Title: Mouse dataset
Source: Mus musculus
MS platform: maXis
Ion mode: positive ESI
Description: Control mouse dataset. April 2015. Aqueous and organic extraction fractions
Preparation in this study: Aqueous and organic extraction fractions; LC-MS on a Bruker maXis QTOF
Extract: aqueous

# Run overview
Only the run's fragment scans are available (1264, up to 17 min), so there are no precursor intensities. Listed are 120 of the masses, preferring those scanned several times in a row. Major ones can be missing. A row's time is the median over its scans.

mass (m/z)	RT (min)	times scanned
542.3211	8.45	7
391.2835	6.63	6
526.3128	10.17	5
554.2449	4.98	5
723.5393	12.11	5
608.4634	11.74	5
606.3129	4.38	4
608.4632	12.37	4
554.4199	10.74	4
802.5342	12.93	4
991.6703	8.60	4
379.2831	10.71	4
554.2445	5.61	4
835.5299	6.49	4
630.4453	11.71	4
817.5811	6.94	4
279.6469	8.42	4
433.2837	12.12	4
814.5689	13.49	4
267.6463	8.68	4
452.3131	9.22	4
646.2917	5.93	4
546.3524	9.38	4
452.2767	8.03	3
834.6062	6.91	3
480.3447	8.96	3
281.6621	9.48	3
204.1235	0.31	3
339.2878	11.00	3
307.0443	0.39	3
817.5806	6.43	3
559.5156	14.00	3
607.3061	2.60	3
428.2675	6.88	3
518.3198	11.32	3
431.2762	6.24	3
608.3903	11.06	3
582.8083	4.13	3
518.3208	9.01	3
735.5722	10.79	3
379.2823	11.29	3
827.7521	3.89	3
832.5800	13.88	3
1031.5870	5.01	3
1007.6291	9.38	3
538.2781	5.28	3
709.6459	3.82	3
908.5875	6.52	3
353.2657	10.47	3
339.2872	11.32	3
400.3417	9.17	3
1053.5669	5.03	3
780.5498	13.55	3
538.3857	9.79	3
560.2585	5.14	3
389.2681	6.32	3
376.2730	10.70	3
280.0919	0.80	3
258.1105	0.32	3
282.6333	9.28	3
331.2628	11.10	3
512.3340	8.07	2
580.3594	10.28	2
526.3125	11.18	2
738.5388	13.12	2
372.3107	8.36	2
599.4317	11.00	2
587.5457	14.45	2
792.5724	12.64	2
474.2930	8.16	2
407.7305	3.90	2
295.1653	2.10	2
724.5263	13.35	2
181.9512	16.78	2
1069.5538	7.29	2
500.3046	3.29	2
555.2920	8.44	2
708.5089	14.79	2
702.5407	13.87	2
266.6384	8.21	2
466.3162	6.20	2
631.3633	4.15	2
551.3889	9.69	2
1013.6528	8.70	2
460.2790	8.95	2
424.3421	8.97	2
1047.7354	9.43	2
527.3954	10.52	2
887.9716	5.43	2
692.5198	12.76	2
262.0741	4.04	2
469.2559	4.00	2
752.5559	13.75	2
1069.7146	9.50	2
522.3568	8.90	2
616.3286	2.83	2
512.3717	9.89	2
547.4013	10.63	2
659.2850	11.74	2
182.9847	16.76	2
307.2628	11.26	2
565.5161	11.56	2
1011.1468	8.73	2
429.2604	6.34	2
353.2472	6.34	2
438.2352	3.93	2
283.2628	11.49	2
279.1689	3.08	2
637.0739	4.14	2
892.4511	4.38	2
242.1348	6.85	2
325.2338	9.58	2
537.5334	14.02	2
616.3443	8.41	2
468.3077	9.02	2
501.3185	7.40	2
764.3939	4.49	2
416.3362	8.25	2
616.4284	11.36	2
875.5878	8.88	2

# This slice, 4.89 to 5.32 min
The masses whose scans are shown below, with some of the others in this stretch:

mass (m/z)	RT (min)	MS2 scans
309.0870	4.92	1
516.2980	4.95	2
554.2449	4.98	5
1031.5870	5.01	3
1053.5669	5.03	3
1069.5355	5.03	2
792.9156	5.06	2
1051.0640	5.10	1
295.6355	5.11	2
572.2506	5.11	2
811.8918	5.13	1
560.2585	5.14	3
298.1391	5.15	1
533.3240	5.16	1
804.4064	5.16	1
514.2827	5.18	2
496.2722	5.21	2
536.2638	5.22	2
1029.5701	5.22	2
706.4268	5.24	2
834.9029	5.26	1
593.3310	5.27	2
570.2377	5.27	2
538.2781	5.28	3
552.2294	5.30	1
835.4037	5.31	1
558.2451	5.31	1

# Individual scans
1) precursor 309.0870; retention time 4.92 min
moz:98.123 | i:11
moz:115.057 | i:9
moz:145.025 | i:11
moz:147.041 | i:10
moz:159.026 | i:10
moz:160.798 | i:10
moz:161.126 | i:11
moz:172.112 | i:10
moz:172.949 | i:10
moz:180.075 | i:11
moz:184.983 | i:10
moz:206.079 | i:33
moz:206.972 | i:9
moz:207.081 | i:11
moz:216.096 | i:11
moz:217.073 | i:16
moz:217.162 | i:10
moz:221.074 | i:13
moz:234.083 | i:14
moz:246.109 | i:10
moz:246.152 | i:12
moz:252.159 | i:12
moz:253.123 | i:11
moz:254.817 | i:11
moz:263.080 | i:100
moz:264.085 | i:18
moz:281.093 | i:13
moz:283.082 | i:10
Tentative composition C17H13N2O4+. Much of the strong signal is not assigned to this ion.

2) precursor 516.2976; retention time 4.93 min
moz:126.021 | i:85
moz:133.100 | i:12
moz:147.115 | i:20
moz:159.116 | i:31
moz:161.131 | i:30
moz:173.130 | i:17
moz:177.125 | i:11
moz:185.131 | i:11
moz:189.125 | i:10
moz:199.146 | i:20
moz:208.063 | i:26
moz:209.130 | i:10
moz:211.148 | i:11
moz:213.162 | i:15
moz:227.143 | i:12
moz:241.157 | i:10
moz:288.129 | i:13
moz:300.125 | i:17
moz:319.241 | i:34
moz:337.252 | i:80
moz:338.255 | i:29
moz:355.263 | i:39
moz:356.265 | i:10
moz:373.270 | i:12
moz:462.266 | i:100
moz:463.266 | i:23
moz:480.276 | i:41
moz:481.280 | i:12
C26H45NO7S, seen as [M+H]+. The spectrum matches taurohyocholic acid, CC(CCC(=O)NCCS(=O)(=O)O)C1CCC2C3C(O)C(O)C4CC(O)CCC4(C)C3CCC12C (MSI level 2).
Annotated peaks:
- 126.021 C2H8NO3S+
- 133.100 C10H13+
- 147.115 C11H15+
- 159.116 C12H15+
- 161.131 C12H17+
- 173.130 C13H17+
- 177.125 C12H17O+
- 185.131 C14H17+
- 189.125 C13H17O+
- 199.146 C15H19+
- 208.063 C7H14NO4S+ (piece *C(C)CCC(=O)NCCS(=O)(=O)O)
- 209.130 C16H17+
- 211.148 C16H19+
- 213.162 C16H21+
- 227.143 C16H19O+
- 241.157 C17H21O+
- 300.125 C14H22NO4S+
- 319.241 C24H31+
- 462.266 C26H40NO4S+
- 480.276 C26H42NO5S+

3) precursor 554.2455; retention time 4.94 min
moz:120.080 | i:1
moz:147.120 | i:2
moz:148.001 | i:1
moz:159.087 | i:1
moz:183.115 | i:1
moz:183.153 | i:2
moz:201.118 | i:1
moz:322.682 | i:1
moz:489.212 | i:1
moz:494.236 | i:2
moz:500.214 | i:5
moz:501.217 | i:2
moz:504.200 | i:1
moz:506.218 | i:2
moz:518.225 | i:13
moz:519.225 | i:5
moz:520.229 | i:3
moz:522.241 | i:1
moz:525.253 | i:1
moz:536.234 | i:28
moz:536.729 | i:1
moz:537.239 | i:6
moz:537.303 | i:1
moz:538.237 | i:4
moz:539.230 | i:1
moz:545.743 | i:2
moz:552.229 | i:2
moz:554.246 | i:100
Losses from the precursor: H2O to 536.234, 2 H2O to 518.225, 3 H2O to 500.214. No confident formula. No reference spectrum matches.

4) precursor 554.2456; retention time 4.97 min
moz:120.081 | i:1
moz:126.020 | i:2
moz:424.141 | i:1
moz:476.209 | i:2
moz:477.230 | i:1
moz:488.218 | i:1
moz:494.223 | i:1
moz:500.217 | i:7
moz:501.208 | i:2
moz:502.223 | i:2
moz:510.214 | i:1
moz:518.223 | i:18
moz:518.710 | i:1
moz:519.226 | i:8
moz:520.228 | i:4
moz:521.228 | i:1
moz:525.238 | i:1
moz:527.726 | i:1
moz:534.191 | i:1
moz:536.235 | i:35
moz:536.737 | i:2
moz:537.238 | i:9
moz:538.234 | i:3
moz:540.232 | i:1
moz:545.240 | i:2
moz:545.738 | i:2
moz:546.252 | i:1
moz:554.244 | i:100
Losses from the precursor: H2O to 536.235, 2 H2O to 518.223. Candidate ion formulas, none certain: C30H34F2N3O5+ 0.17. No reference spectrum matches.

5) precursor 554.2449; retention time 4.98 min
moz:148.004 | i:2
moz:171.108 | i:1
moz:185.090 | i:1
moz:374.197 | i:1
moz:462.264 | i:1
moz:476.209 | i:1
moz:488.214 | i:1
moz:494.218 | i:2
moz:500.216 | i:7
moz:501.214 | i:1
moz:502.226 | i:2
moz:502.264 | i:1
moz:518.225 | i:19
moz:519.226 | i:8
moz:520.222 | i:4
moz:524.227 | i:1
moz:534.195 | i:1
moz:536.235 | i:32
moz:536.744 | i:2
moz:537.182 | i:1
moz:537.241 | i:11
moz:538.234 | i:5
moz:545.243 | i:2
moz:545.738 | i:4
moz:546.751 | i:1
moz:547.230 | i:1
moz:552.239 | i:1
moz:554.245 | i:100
Losses from the precursor: H2O to 536.235, 2 H2O to 518.225. Candidate ion formulas, none certain: C30H34F2N3O5+ 0.17; C27H35F3N3O6+ 0.11. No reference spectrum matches.

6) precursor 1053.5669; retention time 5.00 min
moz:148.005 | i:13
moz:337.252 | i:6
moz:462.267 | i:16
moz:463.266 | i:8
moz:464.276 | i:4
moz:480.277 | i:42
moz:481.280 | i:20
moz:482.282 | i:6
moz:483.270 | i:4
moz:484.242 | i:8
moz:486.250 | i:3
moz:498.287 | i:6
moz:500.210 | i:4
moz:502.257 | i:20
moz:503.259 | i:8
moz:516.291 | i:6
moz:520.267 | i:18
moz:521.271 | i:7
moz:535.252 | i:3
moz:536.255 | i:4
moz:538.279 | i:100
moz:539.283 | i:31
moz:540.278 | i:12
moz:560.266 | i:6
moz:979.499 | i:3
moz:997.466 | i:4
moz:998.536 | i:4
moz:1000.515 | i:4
Elutes with scan 2, and the two masses fit one molecule, C26H45NO7S, as [M+H]+ there and [2M+Na]+ here. The ion is then C52H90N2NaO14S2+.

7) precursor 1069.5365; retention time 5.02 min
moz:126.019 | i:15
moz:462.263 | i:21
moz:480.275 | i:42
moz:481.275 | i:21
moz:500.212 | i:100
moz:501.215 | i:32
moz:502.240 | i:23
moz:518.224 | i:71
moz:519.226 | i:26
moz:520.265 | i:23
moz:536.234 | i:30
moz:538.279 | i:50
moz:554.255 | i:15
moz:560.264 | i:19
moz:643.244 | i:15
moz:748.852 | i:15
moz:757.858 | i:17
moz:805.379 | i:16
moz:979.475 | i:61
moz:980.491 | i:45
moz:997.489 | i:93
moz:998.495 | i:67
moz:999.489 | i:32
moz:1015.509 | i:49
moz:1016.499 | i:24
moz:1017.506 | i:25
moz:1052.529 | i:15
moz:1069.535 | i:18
Tentative composition C52H90KN2O14S2+. This ion alone may not settle the call.
Annotated peaks:
- 126.019 C5H4NO3+
- 979.475 C48H80KN2O12S2+
- 980.491 C49H83KNO12S2+
- 997.489 C48H82KN2O13S2+
- 999.489 C49H84KO14S2+
- 1015.509 C52H84KN2O11S2+
- 1016.499 C52H83KNO12S2+
- 1017.506 C48H86KN2O14S2+
- 1069.535 C52H90KN2O14S2+ (precursor)

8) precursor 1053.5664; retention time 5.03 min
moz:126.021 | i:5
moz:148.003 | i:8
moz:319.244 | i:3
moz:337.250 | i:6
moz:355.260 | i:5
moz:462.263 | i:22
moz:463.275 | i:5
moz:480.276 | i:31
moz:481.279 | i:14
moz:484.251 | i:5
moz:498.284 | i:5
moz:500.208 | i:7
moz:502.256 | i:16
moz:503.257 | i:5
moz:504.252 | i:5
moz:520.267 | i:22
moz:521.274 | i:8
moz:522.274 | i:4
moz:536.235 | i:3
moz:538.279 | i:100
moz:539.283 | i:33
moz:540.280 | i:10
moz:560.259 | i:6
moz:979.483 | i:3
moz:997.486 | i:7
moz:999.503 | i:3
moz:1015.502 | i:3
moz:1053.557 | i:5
Elutes with scan 2, and the two masses fit one molecule, C26H45NO7S, as [M+H]+ there and [2M+Na]+ here. The ion is then C52H90N2NaO14S2+.

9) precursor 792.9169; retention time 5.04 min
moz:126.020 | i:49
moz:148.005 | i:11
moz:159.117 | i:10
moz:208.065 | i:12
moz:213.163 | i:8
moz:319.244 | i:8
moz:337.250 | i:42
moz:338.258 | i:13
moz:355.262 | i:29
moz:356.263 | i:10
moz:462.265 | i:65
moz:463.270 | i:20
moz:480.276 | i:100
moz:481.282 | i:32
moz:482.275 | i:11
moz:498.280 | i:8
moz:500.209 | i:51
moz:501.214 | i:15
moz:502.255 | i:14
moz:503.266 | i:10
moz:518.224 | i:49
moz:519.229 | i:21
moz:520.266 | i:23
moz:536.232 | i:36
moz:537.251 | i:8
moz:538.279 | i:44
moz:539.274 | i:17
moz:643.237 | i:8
Small ions: 159.117 C12H15+. No confident formula. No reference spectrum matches.

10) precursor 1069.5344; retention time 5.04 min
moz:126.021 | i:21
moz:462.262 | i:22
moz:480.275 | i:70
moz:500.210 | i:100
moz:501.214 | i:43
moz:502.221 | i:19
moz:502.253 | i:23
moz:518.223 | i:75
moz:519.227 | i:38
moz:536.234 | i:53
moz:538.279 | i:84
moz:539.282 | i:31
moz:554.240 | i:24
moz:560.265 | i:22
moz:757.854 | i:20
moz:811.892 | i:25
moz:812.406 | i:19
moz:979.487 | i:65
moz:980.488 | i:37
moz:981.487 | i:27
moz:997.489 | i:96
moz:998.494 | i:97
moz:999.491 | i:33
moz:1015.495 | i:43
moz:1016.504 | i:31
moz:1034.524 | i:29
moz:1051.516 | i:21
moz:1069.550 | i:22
Tentative composition C52H90KN2O14S2+. This ion alone may not settle the call.
Annotated peaks:
- 126.021 C2H8NO3S+
- 980.488 C49H83KNO12S2+
- 997.489 C48H82KN2O13S2+
- 999.491 C49H84KO14S2+
- 1015.495 C48H84KN2O14S2+
- 1069.550 C52H90KN2O14S2+ (precursor)

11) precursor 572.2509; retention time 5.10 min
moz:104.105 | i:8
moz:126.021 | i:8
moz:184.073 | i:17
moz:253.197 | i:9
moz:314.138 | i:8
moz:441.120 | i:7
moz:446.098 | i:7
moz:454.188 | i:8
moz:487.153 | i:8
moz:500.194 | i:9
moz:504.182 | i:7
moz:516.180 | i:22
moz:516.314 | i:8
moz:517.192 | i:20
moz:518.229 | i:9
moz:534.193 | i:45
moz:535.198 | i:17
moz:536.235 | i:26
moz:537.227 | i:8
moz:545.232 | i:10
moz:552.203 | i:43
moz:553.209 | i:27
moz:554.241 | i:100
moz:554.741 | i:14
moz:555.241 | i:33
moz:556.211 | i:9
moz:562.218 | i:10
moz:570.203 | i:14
Losses from the precursor: H2O to 554.241. Small ions: 104.105 C5H14NO+. No confident formula. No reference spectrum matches.

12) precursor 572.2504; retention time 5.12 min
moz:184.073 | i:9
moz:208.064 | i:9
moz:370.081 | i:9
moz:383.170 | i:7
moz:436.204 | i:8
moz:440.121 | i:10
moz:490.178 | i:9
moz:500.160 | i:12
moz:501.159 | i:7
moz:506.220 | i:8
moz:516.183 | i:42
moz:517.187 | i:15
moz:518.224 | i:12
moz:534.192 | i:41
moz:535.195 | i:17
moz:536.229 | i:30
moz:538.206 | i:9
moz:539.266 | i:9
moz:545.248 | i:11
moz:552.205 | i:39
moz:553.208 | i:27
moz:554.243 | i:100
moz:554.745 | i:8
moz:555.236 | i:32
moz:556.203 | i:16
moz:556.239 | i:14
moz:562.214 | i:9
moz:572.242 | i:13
Losses from the precursor: 2 H2O to 536.229, C4H8 to 516.183. No confident formula. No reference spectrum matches.

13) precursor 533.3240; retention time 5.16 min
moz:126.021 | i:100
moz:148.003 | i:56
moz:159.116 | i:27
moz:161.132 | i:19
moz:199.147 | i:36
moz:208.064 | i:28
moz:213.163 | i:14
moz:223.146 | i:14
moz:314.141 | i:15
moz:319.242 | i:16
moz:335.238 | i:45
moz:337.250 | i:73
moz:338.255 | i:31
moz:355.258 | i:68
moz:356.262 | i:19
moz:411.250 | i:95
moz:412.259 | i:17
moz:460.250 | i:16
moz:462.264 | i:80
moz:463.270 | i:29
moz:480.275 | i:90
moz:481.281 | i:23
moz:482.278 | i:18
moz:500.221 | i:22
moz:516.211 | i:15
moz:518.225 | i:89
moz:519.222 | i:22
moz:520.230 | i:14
Likely taurohyocholic acid, CC(CCC(=O)NCCS(=O)(=O)O)C1CCC2C3C(O)C(O)C4CC(O)CCC4(C)C3CCC12C or a close isomer (C26H45NO7S, [M+NH4]+).
Candidates for C26H45NO7S [M+NH4]+, with the chance of each:
- taurohyocholic acid, CC(CCC(=O)NCCS(=O)(=O)O)C1CCC2C3C(O)C(O)C4CC(O)CCC4(C)C3CCC12C: 0.40
- CC(CCC(=O)NCCS(=O)(=O)O)C1CCC2C3(O)CCC4CC(O)CCC4(C)C3CC(O)C12C: 0.16
- none of these: 0.44
Annotated peaks:
- 126.021 C2H8NO3S+
- 159.116 C12H15+
- 161.132 C12H17+
- 199.147 C15H19+
- 208.064 C7H14NO4S+
- 213.163 C16H21+
- 314.141 C15H24NO4S+
- 355.258 C19H35N2O4+
- 462.264 C26H40NO4S+
- 480.275 C26H42NO5S+

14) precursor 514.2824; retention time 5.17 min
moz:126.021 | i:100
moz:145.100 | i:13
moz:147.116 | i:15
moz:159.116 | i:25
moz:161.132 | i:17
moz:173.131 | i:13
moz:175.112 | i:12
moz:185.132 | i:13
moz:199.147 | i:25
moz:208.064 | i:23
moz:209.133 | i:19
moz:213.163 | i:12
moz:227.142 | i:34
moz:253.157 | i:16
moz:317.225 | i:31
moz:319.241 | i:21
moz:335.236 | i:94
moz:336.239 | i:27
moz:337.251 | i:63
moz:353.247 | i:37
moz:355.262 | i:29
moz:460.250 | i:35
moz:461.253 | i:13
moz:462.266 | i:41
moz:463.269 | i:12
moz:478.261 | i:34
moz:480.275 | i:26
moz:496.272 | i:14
Ion formula C26H44NO7S+; adduct and structure open.
Annotated peaks:
- 126.021 C2H8NO3S+
- 145.100 C11H13+
- 147.116 C11H15+
- 159.116 C12H15+
- 161.132 C12H17+
- 173.131 C13H17+
- 175.112 C12H15O+
- 185.132 C14H17+
- 199.147 C15H19+
- 208.064 C7H14NO4S+
- 213.163 C16H21+
- 227.142 C16H19O+
- 253.157 C18H21O+
- 317.225 C24H29+
- 319.241 C24H31+
- 337.251 C24H33O+
- 460.250 C26H38NO4S+
- 478.261 C26H40NO5S+
- 496.272 C26H42NO6S+

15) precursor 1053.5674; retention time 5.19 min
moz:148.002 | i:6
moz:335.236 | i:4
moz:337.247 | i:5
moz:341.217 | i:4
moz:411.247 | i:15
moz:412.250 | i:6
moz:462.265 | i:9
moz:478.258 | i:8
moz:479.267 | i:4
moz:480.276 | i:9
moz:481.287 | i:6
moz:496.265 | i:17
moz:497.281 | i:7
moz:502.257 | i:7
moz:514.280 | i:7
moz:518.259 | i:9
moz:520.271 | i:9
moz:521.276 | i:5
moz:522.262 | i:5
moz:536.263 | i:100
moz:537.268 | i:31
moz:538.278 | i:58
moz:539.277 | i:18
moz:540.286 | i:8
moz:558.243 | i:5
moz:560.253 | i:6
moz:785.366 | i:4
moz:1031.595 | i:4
This mass peaks at the same time as that of scan 2, and together they fit one molecule, C26H45NO7S, as [M+H]+ there and [2M+Na]+ here. That would make the ion C52H90N2NaO14S2+.

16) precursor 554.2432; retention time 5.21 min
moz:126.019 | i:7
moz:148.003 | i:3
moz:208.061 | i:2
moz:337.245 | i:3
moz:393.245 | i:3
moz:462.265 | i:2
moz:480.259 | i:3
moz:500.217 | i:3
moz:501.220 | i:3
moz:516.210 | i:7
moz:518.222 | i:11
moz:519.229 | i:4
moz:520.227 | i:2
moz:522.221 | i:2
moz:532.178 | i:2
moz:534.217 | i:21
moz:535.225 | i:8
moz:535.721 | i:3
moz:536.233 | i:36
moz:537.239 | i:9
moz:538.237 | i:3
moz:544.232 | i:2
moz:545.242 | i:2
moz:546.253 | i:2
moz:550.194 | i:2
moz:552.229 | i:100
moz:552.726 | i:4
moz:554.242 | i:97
Losses from the precursor: H2O to 536.233, 2 H2O to 518.222. Small ions: 126.019 C5H4NO3+. No confident formula. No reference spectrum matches.

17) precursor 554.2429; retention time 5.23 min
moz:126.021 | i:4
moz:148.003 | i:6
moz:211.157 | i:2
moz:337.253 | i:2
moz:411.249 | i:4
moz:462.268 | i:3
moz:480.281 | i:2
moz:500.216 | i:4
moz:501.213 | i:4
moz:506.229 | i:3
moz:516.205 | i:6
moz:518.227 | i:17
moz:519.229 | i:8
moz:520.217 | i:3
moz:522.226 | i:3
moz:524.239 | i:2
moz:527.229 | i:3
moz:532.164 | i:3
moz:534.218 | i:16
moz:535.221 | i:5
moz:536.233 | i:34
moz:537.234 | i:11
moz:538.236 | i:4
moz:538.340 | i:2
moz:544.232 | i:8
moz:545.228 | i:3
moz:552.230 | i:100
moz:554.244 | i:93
Losses from the precursor: H2O to 536.233. Candidate ion formulas, none certain: C30H34F2N3O5+ 0.15. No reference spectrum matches.

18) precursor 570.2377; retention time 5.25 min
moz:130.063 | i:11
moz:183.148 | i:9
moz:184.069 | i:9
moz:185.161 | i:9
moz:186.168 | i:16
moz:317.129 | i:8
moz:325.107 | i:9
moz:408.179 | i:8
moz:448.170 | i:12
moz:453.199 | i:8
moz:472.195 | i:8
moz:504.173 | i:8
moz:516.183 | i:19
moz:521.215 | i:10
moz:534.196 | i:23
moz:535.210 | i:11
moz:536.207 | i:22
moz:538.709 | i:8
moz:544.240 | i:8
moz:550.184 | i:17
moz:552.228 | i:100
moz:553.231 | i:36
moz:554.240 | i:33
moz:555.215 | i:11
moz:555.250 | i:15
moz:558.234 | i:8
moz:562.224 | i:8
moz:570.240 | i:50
Losses from the precursor: H2O to 552.228. Candidate ion formulas, none certain: C36H32N3O4+ 0.29. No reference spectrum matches.

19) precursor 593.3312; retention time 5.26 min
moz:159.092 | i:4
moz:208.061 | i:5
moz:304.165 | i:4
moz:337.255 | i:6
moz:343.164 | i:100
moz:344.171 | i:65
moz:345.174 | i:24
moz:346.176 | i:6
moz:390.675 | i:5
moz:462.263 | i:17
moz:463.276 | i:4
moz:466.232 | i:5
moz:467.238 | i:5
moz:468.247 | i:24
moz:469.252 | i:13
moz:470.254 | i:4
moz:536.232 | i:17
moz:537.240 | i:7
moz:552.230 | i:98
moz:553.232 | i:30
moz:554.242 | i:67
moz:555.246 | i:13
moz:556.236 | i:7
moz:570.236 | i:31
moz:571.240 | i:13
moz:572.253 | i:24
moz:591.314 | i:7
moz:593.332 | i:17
C33H45N4O6+; most likely C33H44N4O6 as [M+H]+. No structure assigned. Much of the strong signal is not assigned to this ion.

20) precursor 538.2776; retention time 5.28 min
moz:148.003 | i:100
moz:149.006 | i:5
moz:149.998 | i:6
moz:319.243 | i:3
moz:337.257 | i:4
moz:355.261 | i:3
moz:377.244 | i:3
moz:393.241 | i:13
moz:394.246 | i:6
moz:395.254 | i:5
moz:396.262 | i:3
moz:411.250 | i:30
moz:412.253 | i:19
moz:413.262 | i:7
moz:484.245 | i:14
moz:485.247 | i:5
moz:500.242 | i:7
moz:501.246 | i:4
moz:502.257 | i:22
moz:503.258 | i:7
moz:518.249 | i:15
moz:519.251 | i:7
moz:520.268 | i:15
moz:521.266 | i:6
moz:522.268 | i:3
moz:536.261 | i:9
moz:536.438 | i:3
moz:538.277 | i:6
C26H45NNaO7S+; most likely C26H45NO7S as [M+Na]+. No structure assigned. Likely class: Steroids and steroid derivatives.
Candidates for C26H45NO7S [M+Na]+, with the chance of each:
- taurohyocholic acid, CC(CCC(=O)NCCS(=O)(=O)O)C1CCC2C3C(O)C(O)C4CC(O)CCC4(C)C3CCC12C: 0.16
- Taurocholic acid, CC(CCC(=O)NCCS(=O)(=O)O)C1CCC2C3C(O)CC4CC(O)CCC4(C)C3CC(O)C12C: 0.12
- CC(CCC(=O)NCCS(=O)(=O)O)C1CCC2C3CC(O)C4CC(O)CCC4(C)C3CC(O)C12C: 0.04
- CC(CCC(=O)NCCS(=O)(=O)O)C1CCC2C3C(O)CC4CC(O)CCC4(C)C3C(O)CC12C: 0.03
- none of these: 0.65
Annotated peaks:
- 149.998 C5H5NNaOS+
- 412.253 C22H38NO4S+
- 413.262 C24H38NaO4+
- 520.268 C26H43NNaO6S+
- 538.277 C26H45NNaO7S+ (precursor)

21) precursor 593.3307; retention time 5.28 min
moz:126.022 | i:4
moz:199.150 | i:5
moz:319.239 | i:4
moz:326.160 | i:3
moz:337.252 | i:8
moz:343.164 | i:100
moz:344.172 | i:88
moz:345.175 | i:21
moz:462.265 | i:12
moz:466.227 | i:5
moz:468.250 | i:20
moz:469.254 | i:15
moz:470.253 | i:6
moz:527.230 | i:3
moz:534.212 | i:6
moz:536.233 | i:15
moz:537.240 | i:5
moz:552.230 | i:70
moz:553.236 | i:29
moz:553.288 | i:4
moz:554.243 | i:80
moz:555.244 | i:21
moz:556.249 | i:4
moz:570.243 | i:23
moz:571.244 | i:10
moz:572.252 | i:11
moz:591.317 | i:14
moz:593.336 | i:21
C33H45N4O6+; most likely C33H44N4O6 as [M+H]+. No structure assigned.

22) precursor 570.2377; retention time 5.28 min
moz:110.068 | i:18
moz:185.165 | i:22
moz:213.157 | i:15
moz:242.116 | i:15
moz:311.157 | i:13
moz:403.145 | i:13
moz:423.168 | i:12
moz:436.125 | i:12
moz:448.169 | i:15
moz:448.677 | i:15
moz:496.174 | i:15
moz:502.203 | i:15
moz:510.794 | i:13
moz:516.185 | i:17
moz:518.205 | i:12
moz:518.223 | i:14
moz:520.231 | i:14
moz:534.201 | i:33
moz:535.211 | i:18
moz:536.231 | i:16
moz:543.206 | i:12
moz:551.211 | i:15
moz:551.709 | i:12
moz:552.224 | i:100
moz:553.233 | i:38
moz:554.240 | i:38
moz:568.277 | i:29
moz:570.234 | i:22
Losses from the precursor: H2O to 552.224. No confident formula. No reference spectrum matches.

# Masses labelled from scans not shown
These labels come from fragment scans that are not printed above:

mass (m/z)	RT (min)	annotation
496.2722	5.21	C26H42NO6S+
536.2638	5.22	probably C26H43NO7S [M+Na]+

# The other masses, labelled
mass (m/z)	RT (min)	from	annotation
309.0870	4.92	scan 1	tentatively C17H13N2O4+ (the spectrum may be mixed)
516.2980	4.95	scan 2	putatively taurohyocholic acid, C26H45NO7S [M+H]+
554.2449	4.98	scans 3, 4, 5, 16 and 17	unassigned
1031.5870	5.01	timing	probably [2M+H]+ of the molecule that gives 516.2980 (putatively taurohyocholic acid)
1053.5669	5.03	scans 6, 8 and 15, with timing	probably [2M+Na]+ of the molecule that gives 516.2980 (putatively taurohyocholic acid)
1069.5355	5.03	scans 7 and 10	tentatively C52H90KN2O14S2+
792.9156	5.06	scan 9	unassigned
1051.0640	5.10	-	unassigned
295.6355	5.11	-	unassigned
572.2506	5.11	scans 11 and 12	unassigned
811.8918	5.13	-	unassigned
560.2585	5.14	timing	probably [M+2Na-H]+ of the molecule that gives 533.3240 (likely taurohyocholic acid or an isomer)
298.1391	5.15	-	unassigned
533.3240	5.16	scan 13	likely taurohyocholic acid or an isomer, C26H45NO7S [M+NH4]+
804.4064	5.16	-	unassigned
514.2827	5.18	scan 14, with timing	probably [M+H]+ of the molecule that gives 536.2638 (C26H43NO7S)
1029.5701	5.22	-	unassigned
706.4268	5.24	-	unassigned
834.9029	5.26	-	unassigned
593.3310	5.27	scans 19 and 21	probably C33H44N4O6 [M+H]+ (the spectrum may be mixed)
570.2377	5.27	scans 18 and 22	unassigned
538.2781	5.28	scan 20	probably C26H45NO7S [M+Na]+
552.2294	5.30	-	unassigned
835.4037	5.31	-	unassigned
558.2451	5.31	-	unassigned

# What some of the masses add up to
- At 4.95 min, 3 masses probably come from one molecule, putatively taurohyocholic acid (C26H45NO7S): 516.2980 [M+H]+, 1031.5870 [2M+H]+ and 1053.5669 [2M+Na]+.
- At 5.16 min, 2 masses probably come from one molecule, likely taurohyocholic acid or an isomer (C26H45NO7S): 533.3240 [M+NH4]+ and 560.2585 [M+2Na-H]+.
- At 5.22 min, 2 masses probably come from one molecule, C26H43NO7S: 536.2638 [M+Na]+ and 514.2827 [M+H]+.